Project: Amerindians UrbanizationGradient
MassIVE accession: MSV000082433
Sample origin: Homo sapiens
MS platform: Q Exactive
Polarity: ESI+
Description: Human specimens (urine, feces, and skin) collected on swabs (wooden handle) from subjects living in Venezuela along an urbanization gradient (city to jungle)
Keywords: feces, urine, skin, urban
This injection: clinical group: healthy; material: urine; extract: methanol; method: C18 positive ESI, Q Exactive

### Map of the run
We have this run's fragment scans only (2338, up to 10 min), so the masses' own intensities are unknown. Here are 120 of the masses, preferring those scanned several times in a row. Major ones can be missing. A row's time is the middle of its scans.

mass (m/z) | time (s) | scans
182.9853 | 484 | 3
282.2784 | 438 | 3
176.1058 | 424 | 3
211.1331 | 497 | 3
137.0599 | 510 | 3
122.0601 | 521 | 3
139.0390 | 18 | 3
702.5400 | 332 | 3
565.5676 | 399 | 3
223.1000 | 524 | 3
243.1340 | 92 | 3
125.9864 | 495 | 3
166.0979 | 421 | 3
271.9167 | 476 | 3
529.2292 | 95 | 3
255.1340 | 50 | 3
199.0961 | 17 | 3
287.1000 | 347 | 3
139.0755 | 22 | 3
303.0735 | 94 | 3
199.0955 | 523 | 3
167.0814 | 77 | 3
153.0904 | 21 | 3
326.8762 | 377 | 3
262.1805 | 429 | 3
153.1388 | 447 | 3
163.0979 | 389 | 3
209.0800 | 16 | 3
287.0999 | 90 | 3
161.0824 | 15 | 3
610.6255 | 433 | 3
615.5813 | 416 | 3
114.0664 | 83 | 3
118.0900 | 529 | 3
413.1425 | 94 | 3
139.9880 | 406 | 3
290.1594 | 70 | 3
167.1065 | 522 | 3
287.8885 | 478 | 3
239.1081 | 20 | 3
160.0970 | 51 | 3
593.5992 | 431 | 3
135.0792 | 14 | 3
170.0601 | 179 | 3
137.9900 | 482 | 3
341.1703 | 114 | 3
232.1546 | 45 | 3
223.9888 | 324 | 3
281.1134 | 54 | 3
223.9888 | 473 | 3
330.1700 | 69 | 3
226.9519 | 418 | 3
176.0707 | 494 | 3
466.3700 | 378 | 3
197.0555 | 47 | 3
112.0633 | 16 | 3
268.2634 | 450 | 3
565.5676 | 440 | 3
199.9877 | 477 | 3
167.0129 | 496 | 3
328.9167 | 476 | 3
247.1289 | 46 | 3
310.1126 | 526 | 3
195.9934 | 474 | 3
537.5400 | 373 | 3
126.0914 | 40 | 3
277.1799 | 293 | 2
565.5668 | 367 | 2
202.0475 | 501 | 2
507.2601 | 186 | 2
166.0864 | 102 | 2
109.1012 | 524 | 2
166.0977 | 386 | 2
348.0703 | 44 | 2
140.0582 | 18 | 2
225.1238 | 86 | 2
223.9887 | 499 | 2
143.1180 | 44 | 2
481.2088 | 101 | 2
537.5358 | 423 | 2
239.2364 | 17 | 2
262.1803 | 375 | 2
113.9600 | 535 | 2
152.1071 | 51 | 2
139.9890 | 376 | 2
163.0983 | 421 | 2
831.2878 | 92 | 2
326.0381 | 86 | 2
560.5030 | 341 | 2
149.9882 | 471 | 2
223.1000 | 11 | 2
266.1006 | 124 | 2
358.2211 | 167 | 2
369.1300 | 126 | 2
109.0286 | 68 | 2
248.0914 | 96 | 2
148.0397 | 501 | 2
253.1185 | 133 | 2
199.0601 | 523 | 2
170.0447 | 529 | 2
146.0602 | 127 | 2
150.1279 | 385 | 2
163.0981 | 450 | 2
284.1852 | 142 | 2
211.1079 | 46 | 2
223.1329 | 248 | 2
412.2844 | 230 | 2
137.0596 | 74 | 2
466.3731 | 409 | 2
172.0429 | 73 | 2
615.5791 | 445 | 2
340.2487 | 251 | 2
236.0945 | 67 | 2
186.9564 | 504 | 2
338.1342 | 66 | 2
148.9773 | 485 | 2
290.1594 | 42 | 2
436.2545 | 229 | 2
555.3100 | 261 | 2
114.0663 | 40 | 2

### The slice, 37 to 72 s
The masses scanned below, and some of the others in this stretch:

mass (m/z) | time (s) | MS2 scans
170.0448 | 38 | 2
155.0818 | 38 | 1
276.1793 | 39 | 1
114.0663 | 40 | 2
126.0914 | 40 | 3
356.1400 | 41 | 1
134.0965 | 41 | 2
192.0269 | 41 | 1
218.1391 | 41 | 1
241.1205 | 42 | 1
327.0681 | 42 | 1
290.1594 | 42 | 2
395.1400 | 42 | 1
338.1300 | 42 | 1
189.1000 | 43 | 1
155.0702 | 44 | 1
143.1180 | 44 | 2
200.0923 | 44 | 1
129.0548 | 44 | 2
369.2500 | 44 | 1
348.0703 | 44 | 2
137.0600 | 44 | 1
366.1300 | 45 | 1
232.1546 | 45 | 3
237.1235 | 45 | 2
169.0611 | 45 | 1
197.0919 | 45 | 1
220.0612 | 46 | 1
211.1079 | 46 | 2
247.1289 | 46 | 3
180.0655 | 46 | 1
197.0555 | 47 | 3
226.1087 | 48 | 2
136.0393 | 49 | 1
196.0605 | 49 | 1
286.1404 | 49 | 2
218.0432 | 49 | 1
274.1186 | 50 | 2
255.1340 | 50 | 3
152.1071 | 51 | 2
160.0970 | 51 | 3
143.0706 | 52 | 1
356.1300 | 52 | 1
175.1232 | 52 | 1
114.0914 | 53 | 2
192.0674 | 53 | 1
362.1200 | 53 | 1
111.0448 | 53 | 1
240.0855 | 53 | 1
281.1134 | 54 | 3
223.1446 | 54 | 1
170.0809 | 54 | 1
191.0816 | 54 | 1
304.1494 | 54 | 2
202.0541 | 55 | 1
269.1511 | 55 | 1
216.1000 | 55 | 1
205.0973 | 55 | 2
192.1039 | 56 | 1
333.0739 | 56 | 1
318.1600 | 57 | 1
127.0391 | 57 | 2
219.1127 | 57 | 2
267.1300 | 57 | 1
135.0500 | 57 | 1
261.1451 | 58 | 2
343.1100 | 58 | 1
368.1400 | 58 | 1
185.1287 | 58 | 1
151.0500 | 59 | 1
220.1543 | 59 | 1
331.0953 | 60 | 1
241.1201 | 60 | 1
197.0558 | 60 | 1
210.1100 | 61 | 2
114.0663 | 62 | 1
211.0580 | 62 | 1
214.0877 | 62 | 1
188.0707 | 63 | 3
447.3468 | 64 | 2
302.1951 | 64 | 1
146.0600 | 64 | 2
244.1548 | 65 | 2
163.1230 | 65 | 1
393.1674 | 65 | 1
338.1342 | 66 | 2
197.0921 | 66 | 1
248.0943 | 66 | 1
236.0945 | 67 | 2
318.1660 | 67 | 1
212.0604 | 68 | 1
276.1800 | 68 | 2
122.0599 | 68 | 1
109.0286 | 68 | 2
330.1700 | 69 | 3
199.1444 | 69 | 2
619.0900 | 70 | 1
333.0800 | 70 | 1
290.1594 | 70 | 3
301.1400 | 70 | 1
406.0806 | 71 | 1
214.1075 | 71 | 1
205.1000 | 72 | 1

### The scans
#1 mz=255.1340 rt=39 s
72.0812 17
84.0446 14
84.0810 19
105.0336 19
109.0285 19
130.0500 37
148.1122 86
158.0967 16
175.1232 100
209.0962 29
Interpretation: Ion C12H19N2O4+, likely [M+H]+ of C12H18N2O4; structure open. Confidence 0.94.
Structure candidates for C12H18N2O4 [M+H]+, most likely first: pyrraline, NC(CCCCn1c(C=O)ccc1CO)C(=O)O: 0.20; CCC=CC=CC(=O)NC(CCC(N)=O)C(=O)O (in silico): 0.03; none of these: 0.77
Fragment ions: 175.1232 C11H15N2+; 158.0967 C11H12N+; 148.1122 C10H14N+; 130.0500 C5H8NO3+; 109.0285 C6H5O2+; 105.0336 C7H5O+; 84.0810 C5H10N+; 84.0446 C4H6NO+; 72.0812 C4H10N+

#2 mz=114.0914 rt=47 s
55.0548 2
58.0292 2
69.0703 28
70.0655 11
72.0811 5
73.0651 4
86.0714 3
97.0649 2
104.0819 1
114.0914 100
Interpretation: The ion is C6H12NO+. Confidence 1.00.
Fragment ions: 114.0914 precursor; 97.0649 C6H9O+; 73.0651 C4H9O+; 72.0811 C4H10N+; 70.0655 C4H8N+; 69.0703 C5H9+; 58.0292 C2H4NO+; 55.0548 C4H7+

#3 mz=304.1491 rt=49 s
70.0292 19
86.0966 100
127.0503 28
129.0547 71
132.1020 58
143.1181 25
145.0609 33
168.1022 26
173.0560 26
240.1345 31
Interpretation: Ion C12H22N3O6+, likely [M+H]+ of C12H21N3O6; structure open. This scan alone may not settle the call. Confidence 0.83.
Fragment ions: 240.1345 C11H18N3O3+; 173.0560 C6H9N2O4+; 168.1022 C9H14NO2+; 145.0609 C5H9N2O3+; 143.1181 C7H15N2O+; 132.1020 C6H14NO2+; 129.0547 C6H9O3+; 127.0503 C5H7N2O2+; 86.0966 C5H12N+; 70.0292 C3H4NO+

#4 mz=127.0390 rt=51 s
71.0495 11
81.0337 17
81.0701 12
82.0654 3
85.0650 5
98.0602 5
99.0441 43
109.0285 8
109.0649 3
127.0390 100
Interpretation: The ion is C6H7O3+. Confidence 1.00.
Fragment ions: 127.0390 precursor; 109.0285 C6H5O2+; 99.0441 C5H7O2+; 81.0337 C5H5O+; 71.0495 C4H7O+

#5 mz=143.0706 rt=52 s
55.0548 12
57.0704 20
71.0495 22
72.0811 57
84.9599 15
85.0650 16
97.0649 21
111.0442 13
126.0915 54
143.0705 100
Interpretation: Losses from the precursor: CH4O to 111.0442, CH2O2 to 97.0649, C3H2O3 to 57.0704. Small ions: 57.0704 C4H9+, 55.0548 C4H7+. Formula: undetermined. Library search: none.

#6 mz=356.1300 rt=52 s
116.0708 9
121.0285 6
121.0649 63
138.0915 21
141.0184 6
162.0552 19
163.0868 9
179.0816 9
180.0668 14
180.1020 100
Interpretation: Small ions: 116.0708 C5H10NO2+. Tentative formulas, best first: C11H22N3O10+, score 0.08. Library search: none.

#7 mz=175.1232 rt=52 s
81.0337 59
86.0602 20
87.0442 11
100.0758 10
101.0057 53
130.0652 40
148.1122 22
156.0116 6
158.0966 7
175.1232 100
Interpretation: Ion formula probably C11H15N2+. This scan alone may not settle the call.

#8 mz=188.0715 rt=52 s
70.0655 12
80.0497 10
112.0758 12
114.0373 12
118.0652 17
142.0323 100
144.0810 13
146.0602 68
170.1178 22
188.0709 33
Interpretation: Ion formula probably C11H10NO2+. Possibly formed in the source.

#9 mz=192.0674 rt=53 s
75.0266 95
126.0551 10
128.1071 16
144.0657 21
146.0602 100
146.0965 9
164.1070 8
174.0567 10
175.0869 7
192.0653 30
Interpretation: Ion formula probably C10H10NO3+.

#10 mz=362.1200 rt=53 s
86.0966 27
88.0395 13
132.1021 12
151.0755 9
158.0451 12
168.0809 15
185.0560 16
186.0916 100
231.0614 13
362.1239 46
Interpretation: Tentative formulas, best first: C13H20N3O9+, score 0.50. If right, neutral C13H19N3O9, [M+H]+. If C13H20N3O9+: peaks explained: 231.0614 C8H11N2O6+, 186.0916 C12H12NO+, 185.0560 C7H9N2O4+, 168.0809 C12H10N+, 158.0451 C6H8NO4+, 151.0755 C9H11O2+, 132.1021 C6H14NO2+, 88.0395 C3H6NO2+, 86.0966 C5H12N+. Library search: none.

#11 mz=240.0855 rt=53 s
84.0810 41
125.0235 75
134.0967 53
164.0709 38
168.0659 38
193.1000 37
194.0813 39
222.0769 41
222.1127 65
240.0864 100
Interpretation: Ion formula probably C11H14NO5+. This scan alone may not settle the call. Confidence 0.78.
Fragment ions: 240.0864 precursor; 222.0769 C11H12NO4+; 194.0813 C10H12NO3+; 168.0659 C8H10NO3+; 164.0709 C9H10NO2+; 134.0967 C9H12N+; 125.0235 C6H5O3+; 84.0810 C5H10N+

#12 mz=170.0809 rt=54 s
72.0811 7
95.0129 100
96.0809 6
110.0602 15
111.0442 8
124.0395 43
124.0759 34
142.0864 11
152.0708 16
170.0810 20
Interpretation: Ion C8H12NO3+, likely [M+H]+ of C8H11NO3; structure open. Confidence 0.73.
Fragment ions: 170.0810 precursor; 152.0708 C8H10NO2+; 142.0864 C7H12NO2+; 124.0759 C7H10NO+; 124.0395 C6H6NO2+; 111.0442 C6H7O2+; 110.0602 C6H8NO+; 96.0809 C6H10N+; 95.0129 C5H3O2+; 72.0811 C4H10N+

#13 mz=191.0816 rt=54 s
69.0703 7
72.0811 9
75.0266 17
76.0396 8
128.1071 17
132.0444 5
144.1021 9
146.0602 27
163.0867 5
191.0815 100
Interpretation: The ion is C10H11N2O2+. This scan alone may not settle the call.

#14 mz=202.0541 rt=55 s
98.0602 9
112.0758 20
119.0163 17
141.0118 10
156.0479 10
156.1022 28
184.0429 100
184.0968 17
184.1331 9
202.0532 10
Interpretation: Ion C8H12NO3S+, likely [M+H]+ of C8H11NO3S; structure open. Confidence 0.77.
Fragment ions: 202.0532 precursor; 184.0429 C8H10NO2S+; 156.0479 C7H10NOS+; 119.0163 C4H7O2S+; 112.0758 C6H10NO+; 98.0602 C5H8NO+

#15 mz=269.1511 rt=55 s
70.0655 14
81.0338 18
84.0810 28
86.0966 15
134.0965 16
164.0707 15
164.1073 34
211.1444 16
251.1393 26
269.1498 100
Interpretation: Tentative formulas, best first: C13H21N2O4+, score 0.86. If right, neutral C13H20N2O4, [M+H]+. If C13H21N2O4+: assigned product ions: 251.1393 C13H19N2O3+, 211.1444 C11H19N2O2+, 164.1073 C10H14NO+, 164.0707 C9H10NO2+, 134.0965 C9H12N+, 86.0966 C5H12N+, 84.0810 C5H10N+, 81.0338 C5H5O+, 70.0655 C4H8N+. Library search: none.

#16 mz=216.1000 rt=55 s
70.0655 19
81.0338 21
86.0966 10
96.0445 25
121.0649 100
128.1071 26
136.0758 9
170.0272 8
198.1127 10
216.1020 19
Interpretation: Ion C13H14NO2+, likely [M+H]+ of C13H13NO2; structure open. Confidence 0.79.
Fragment ions: 216.1020 precursor; 136.0758 C8H10NO+; 121.0649 C8H9O+; 96.0445 C5H6NO+; 81.0338 C5H5O+; 70.0655 C4H8N+

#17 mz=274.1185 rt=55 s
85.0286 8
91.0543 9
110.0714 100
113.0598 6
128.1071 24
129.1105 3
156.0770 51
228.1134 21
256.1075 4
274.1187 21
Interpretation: [M+H]+ of C14H15N3O3; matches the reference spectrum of O=C(Cc1ccccc1)NC(Cc1cnc[nH]1)C(=O)O.
Fragment ions: 274.1187 precursor; 256.1075 C14H14N3O2+; 228.1134 C13H14N3O+; 156.0770 C6H10N3O2+; 110.0714 C5H8N3+ histidine immonium; 91.0543 C7H7+ benzyl/tropylium

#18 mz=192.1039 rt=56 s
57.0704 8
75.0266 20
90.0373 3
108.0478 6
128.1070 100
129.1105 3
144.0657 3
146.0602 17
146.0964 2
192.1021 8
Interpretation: Ion C8H18NO2S+, likely [M+H]+ of C8H17NO2S; structure open. Confidence 0.71.
Fragment ions: 128.1070 C7H14NO+; 108.0478 C3H10NOS+; 75.0266 C3H7S+; 57.0704 C4H9+

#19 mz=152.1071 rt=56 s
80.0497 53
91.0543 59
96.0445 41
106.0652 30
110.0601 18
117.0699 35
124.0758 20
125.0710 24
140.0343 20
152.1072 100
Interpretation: The ion is C9H14NO+. Confidence 1.00.
Structure candidates for C9H13NO [M+H]+, most likely first: Phenylalaninol, NC(CO)Cc1ccccc1: 0.10; none of these: 0.90
Fragment ions: 152.1072 precursor; 124.0758 C7H10NO+; 117.0699 C9H9+; 110.0601 C6H8NO+; 106.0652 C7H8N+; 96.0445 C5H6NO+; 91.0543 C7H7+; 80.0497 C5H6N+

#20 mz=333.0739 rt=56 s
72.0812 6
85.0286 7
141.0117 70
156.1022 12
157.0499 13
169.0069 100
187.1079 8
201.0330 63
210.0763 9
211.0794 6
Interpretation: Likely COC(=O)Cc1cn(C2OC(CO)C(O)C2O)c(=S)[nH]c1=O (C12H16N2O7S, [M+H]+). Confidence 0.73.
Structure candidates, most likely first: COC(=O)Cc1cn(C2OC(CO)C(O)C2O)c(=S)[nH]c1=O as [M+H]+: 0.73; COC(=O)CSc1[nH]c(=O)cc[n+]1C1OC(CO)C(O)C1O as [M+H]+: 0.04; none of these: 0.23
Fragment ions: 211.0794 C11H15O2S+; 210.0763 C10H12NO4+; 201.0330 C7H9N2O3S+; 187.1079 C8H15N2O3+; 169.0069 C6H5N2O2S+; 157.0499 C7H9O4+; 156.1022 C8H14NO2+; 141.0117 C5H5N2OS+; 85.0286 C4H5O2+; 72.0812 C4H10N+

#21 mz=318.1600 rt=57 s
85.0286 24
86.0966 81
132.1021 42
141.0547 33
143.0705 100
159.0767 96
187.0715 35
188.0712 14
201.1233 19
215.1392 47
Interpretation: Small ions: 86.0966 C5H12N+, 85.0286 C4H5O2+. Often a marker: 86.0966 (leucine or isoleucine immonium); isomers are possible. Formula: undetermined. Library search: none.

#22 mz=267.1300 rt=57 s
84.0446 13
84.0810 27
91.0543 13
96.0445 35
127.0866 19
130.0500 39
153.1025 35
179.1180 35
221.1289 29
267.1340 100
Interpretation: Small ions: 130.0500 C5H8NO3+, 84.0810 C5H10N+, 84.0446 C4H6NO+. Often a marker: 84.0810 (lysine or pipecolate immonium), 84.0446 (glutamate or glutamine fragment); isomers are possible. Formula: undetermined. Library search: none.

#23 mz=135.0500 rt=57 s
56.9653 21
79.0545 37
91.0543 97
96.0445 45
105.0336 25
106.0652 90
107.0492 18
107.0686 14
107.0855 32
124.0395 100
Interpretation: Formula: undetermined. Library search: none.

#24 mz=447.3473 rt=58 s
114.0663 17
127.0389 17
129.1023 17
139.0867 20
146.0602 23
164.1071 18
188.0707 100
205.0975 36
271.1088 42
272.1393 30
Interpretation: Formula: undetermined. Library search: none.

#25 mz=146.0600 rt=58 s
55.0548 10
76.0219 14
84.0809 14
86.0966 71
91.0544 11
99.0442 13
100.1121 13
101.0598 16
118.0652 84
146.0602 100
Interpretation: The ion is C9H8NO+. Possibly formed in the source.

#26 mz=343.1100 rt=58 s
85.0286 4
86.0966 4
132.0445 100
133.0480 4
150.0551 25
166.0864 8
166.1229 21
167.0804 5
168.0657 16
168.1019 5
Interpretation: Tentative formulas, best first: C12H20N2NaO8+, score 0.09. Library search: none.

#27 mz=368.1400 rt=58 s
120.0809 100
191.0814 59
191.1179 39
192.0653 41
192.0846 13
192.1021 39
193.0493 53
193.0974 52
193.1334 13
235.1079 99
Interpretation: Small ions: 120.0809 C8H10N+. Often a marker: 120.0809 (phenylalanine immonium); isomers are possible. Formula: undetermined. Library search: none.

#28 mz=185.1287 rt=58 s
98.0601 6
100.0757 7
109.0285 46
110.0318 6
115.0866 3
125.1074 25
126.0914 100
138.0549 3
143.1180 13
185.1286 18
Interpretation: [M+H]+ of C9H16N2O2; best candidate, uncertain: N-[3-(2-oxopyrrolidin-1-yl)propyl]acetamide, CC(=O)NCCCN1CCCC1=O. Confidence 0.52.
Structure candidates for C9H16N2O2 [M+H]+, most likely first: N-[3-(2-oxopyrrolidin-1-yl)propyl]acetamide, CC(=O)NCCCN1CCCC1=O: 0.52; none of these: 0.48
Fragment ions: 185.1286 precursor; 143.1180 C7H15N2O+; 126.0914 C7H12NO+; 125.1074 C7H13N2+; 100.0757 C5H10NO+; 98.0601 C5H8NO+

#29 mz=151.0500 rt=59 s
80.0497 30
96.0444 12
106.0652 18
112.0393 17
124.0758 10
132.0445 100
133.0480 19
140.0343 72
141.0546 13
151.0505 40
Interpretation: The ion is C7H7N2O2+. Possibly formed in the source.

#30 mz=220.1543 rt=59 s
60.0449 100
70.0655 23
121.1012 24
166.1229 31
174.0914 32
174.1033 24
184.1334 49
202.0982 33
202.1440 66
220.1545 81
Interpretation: Ion C10H22NO4+, likely [M+H]+ of C10H21NO4; structure open. Confidence 0.95.
Fragment ions: 220.1545 precursor; 202.1440 C10H20NO3+; 184.1334 C10H18NO2+; 166.1229 C10H16NO+; 121.1012 C9H13+; 70.0655 C4H8N+; 60.0449 C2H6NO+

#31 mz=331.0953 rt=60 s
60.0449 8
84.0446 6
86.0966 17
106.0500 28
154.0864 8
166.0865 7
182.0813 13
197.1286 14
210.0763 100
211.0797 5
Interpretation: Small ions: 106.0500 C3H8NO3+, 86.0966 C5H12N+, 84.0446 C4H6NO+, 60.0449 C2H6NO+. Often a marker: 86.0966 (leucine or isoleucine immonium); isomers are possible. Tentative formulas, best first: C13H19N2O6S+, score 0.15. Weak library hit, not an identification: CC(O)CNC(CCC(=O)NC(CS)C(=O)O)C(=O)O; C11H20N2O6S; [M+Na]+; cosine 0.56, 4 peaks.

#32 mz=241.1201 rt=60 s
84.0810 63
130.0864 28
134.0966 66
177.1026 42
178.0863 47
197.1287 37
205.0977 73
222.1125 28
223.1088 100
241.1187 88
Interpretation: Losses from the precursor: H2O to 223.1088. Tentative formulas, best first: C11H17N2O4+, score 0.75. If right, neutral C11H16N2O4, [M+H]+. If C11H17N2O4+: peaks explained: 223.1088 C11H15N2O3+, 205.0977 C11H13N2O2+, 197.1287 C10H17N2O2+, 178.0863 C10H12NO2+, 177.1026 C10H13N2O+, 134.0966 C9H12N+, 130.0864 C6H12NO2+, 84.0810 C5H10N+. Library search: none.

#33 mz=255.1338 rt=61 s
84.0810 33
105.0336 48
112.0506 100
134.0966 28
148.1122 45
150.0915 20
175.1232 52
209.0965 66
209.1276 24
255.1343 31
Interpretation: Ion C12H19N2O4+, likely [M+H]+ of C12H18N2O4; structure open. Confidence 0.85.
Structure candidates for C12H18N2O4 [M+H]+, most likely first: pyrraline, NC(CCCCn1c(C=O)ccc1CO)C(=O)O: 0.24; none of these: 0.76
Fragment ions: 255.1343 precursor; 209.1276 C11H17N2O2+; 175.1232 C11H15N2+; 150.0915 C9H12NO+; 148.1122 C10H14N+; 134.0966 C9H12N+; 105.0336 C7H5O+; 84.0810 C5H10N+

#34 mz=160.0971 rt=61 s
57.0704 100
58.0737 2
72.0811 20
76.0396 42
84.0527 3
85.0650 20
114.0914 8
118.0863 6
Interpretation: Ion C7H14NO3+, likely [M+H]+ of C7H13NO3; structure open. Confidence 0.99. Class: Carboxylic acids and derivatives.
Structure candidates for C7H13NO3 [M+H]+, most likely first: Gly-C5:0, CCCCC(=O)NCC(=O)O: 0.18; Isovalerylglycine, CC(C)CC(=O)NCC(=O)O: 0.08; none of these: 0.74
Fragment ions: 118.0863 C5H12NO2+; 114.0914 C6H12NO+; 85.0650 C5H9O+; 76.0396 C2H6NO2+; 72.0811 C4H10N+; 57.0704 C4H9+

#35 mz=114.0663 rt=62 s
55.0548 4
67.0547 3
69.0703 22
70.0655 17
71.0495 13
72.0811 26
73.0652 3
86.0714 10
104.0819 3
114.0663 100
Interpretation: Ion formula probably C4H8N3O+. This scan alone may not settle the call.

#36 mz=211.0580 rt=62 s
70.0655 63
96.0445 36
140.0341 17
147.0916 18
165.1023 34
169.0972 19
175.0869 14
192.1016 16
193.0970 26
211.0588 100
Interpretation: Small ions: 140.0341 C6H6NO3+. Formula: undetermined. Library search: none.

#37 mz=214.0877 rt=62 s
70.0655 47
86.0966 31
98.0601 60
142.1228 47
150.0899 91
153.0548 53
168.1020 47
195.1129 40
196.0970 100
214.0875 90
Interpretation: Formula: undetermined. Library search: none.

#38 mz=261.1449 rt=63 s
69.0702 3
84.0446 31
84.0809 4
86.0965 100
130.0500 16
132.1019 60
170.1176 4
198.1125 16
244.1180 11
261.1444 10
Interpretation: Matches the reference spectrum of gamma-Glutamylleucine. Formula C11H20N2O5, ion [M+H]+, structure CC(C)CC(NC(=O)CCC(N)C(=O)O)C(=O)O. No standard was run, so an isomer is possible.
Fragment ions: 261.1444 precursor; 244.1180 C11H18NO5+; 198.1125 C10H16NO3+; 170.1176 C9H16NO2+; 132.1019 C6H14NO2+; 130.0500 C5H8NO3+; 86.0965 C5H12N+; 84.0446 C4H6NO+

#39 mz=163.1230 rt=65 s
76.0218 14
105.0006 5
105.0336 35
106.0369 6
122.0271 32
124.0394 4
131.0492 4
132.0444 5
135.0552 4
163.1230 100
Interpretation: Ion formula probably C10H15N2+. This spectrum alone may not be enough to confirm it.

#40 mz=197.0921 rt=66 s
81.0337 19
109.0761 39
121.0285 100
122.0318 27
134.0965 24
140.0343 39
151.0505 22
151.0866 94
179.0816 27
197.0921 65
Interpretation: Ion C9H13N2O3+, likely [M+H]+ of C9H12N2O3; structure open. Confidence 0.84.
Fragment ions: 197.0921 precursor; 179.0816 C9H11N2O2+; 151.0866 C8H11N2O+; 151.0505 C7H7N2O2+; 140.0343 C6H6NO3+; 121.0285 C7H5O2+; 109.0761 C6H9N2+; 81.0337 C5H5O+

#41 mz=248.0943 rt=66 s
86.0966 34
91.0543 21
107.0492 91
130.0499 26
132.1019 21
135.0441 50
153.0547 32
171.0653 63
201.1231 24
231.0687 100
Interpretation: The ion is C10H18NO4S+. Confidence 0.97.
Fragment ions: 231.0687 C10H15O4S+; 171.0653 C8H11O4+; 153.0547 C8H9O3+; 135.0441 C8H7O2+; 107.0492 C7H7O+; 91.0543 C7H7+

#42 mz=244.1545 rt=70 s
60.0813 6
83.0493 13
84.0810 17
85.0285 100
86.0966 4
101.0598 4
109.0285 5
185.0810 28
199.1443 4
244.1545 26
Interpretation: acylcarnitine; CAR 5:1; C12H21NO4; [M+H]+. Double-bond position and branching are not determined.
Fragment ions: 244.1545 precursor; 185.0810 C9H13O4+; 109.0285 C6H5O2+; 101.0598 C5H9O2+; 85.0285 C4H5O2+; 84.0810 C5H10N+; 83.0493 C5H7O+; 60.0813 C3H10N+

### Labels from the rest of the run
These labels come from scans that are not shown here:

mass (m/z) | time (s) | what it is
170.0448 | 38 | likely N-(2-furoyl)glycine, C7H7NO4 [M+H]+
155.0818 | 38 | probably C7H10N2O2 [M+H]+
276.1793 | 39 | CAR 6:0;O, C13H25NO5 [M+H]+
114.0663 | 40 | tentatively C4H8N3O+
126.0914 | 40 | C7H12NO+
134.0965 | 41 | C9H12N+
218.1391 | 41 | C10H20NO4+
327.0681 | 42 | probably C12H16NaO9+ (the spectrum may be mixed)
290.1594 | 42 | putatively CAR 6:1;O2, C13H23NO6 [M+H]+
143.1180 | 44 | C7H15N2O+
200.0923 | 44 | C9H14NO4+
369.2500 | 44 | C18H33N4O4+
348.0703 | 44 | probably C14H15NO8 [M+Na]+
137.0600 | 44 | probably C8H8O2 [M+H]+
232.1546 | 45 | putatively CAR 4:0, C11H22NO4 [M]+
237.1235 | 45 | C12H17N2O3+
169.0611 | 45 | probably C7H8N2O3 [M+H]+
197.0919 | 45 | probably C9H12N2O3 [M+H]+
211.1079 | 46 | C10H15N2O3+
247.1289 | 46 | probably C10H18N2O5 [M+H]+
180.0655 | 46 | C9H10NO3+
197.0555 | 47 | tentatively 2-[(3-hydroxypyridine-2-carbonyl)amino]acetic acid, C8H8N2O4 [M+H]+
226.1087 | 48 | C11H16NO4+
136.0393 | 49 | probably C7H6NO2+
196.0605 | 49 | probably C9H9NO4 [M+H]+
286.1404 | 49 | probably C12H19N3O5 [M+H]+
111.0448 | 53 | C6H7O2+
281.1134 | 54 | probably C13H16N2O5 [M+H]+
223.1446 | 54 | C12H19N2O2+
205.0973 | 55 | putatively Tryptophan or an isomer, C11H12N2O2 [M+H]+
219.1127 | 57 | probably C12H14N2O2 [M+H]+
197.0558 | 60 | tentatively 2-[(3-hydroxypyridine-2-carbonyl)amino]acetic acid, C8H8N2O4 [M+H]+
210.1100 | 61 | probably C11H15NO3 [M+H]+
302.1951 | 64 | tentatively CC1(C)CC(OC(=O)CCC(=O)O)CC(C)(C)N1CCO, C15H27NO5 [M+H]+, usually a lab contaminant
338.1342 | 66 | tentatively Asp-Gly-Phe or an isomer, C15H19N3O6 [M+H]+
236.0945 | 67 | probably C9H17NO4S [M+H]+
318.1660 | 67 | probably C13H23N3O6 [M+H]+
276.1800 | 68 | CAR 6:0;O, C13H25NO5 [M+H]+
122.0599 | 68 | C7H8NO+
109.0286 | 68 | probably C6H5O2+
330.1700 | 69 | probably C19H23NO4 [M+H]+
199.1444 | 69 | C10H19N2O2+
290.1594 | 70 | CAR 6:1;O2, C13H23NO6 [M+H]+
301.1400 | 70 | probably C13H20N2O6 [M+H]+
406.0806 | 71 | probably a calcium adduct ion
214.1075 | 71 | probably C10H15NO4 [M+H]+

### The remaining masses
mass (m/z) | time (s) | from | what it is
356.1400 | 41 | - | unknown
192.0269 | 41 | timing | probably [M+Na]+ of the molecule that gives 170.0448 (likely N-(2-furoyl)glycine)
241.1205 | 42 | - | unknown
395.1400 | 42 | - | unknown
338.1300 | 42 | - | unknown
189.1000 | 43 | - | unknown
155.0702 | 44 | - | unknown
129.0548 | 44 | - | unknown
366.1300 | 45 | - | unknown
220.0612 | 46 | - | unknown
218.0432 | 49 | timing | probably [M+Na]+ of the molecule that gives 196.0605 (C9H9NO4)
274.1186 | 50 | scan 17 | putatively O=C(Cc1ccccc1)NC(Cc1cnc[nH]1)C(=O)O, C14H15N3O3 [M+H]+
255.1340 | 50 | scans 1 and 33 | probably C12H18N2O4 [M+H]+
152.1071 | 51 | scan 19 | C9H14NO+
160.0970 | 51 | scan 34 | probably C7H13NO3 [M+H]+
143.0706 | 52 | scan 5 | unknown
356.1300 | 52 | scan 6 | unknown
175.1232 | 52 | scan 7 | tentatively C11H15N2+
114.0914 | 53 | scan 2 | C6H12NO+
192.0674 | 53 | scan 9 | tentatively C10H10NO3+
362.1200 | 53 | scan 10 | unknown
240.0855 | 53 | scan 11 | tentatively C11H14NO5+
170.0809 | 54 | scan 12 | probably C8H11NO3 [M+H]+
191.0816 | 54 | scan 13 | probably C10H11N2O2+
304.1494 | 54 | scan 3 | probably C12H21N3O6 [M+H]+
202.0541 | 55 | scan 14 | probably C8H11NO3S [M+H]+
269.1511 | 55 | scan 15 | unknown
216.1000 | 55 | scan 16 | probably C13H13NO2 [M+H]+
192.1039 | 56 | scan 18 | probably C8H17NO2S [M+H]+
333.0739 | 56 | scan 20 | likely COC(=O)Cc1cn(C2OC(CO)C(O)C2O)c(=S)[nH]c1=O, C12H16N2O7S [M+H]+
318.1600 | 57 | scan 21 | unknown
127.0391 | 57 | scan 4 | C6H7O3+
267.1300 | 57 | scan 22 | unknown
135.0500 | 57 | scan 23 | unknown
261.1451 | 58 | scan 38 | putatively gamma-Glutamylleucine or an isomer, C11H20N2O5 [M+H]+
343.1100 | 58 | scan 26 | unknown
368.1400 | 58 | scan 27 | unknown
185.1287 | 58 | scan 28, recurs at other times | tentatively N-[3-(2-oxopyrrolidin-1-yl)propyl]acetamide, C9H16N2O2 [M+H]+ (perhaps background, or a peak's tail)
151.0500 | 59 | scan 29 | probably C7H7N2O2+
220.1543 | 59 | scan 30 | probably C10H21NO4 [M+H]+
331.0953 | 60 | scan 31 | unknown
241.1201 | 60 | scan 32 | unknown
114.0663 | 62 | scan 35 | tentatively C4H8N3O+
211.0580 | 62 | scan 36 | unknown
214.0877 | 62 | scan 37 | unknown
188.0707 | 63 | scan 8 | tentatively C11H10NO2+
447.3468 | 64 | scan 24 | unknown
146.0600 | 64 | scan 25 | probably C9H8NO+
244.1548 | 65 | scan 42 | CAR 5:1, C12H21NO4 [M+H]+
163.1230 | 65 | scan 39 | tentatively C10H15N2+
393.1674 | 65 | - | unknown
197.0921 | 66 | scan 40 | probably C9H12N2O3 [M+H]+
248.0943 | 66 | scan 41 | C10H18NO4S+
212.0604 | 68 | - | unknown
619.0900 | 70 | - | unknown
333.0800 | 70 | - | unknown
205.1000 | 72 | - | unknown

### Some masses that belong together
- At 38 s, 2 masses probably come from one molecule, likely N-(2-furoyl)glycine (C7H7NO4): 170.0448 [M+H]+ and 192.0269 [M+Na]+.
- At 49 s, 2 masses probably come from one molecule, C9H9NO4: 196.0605 [M+H]+ and 218.0432 [M+Na]+.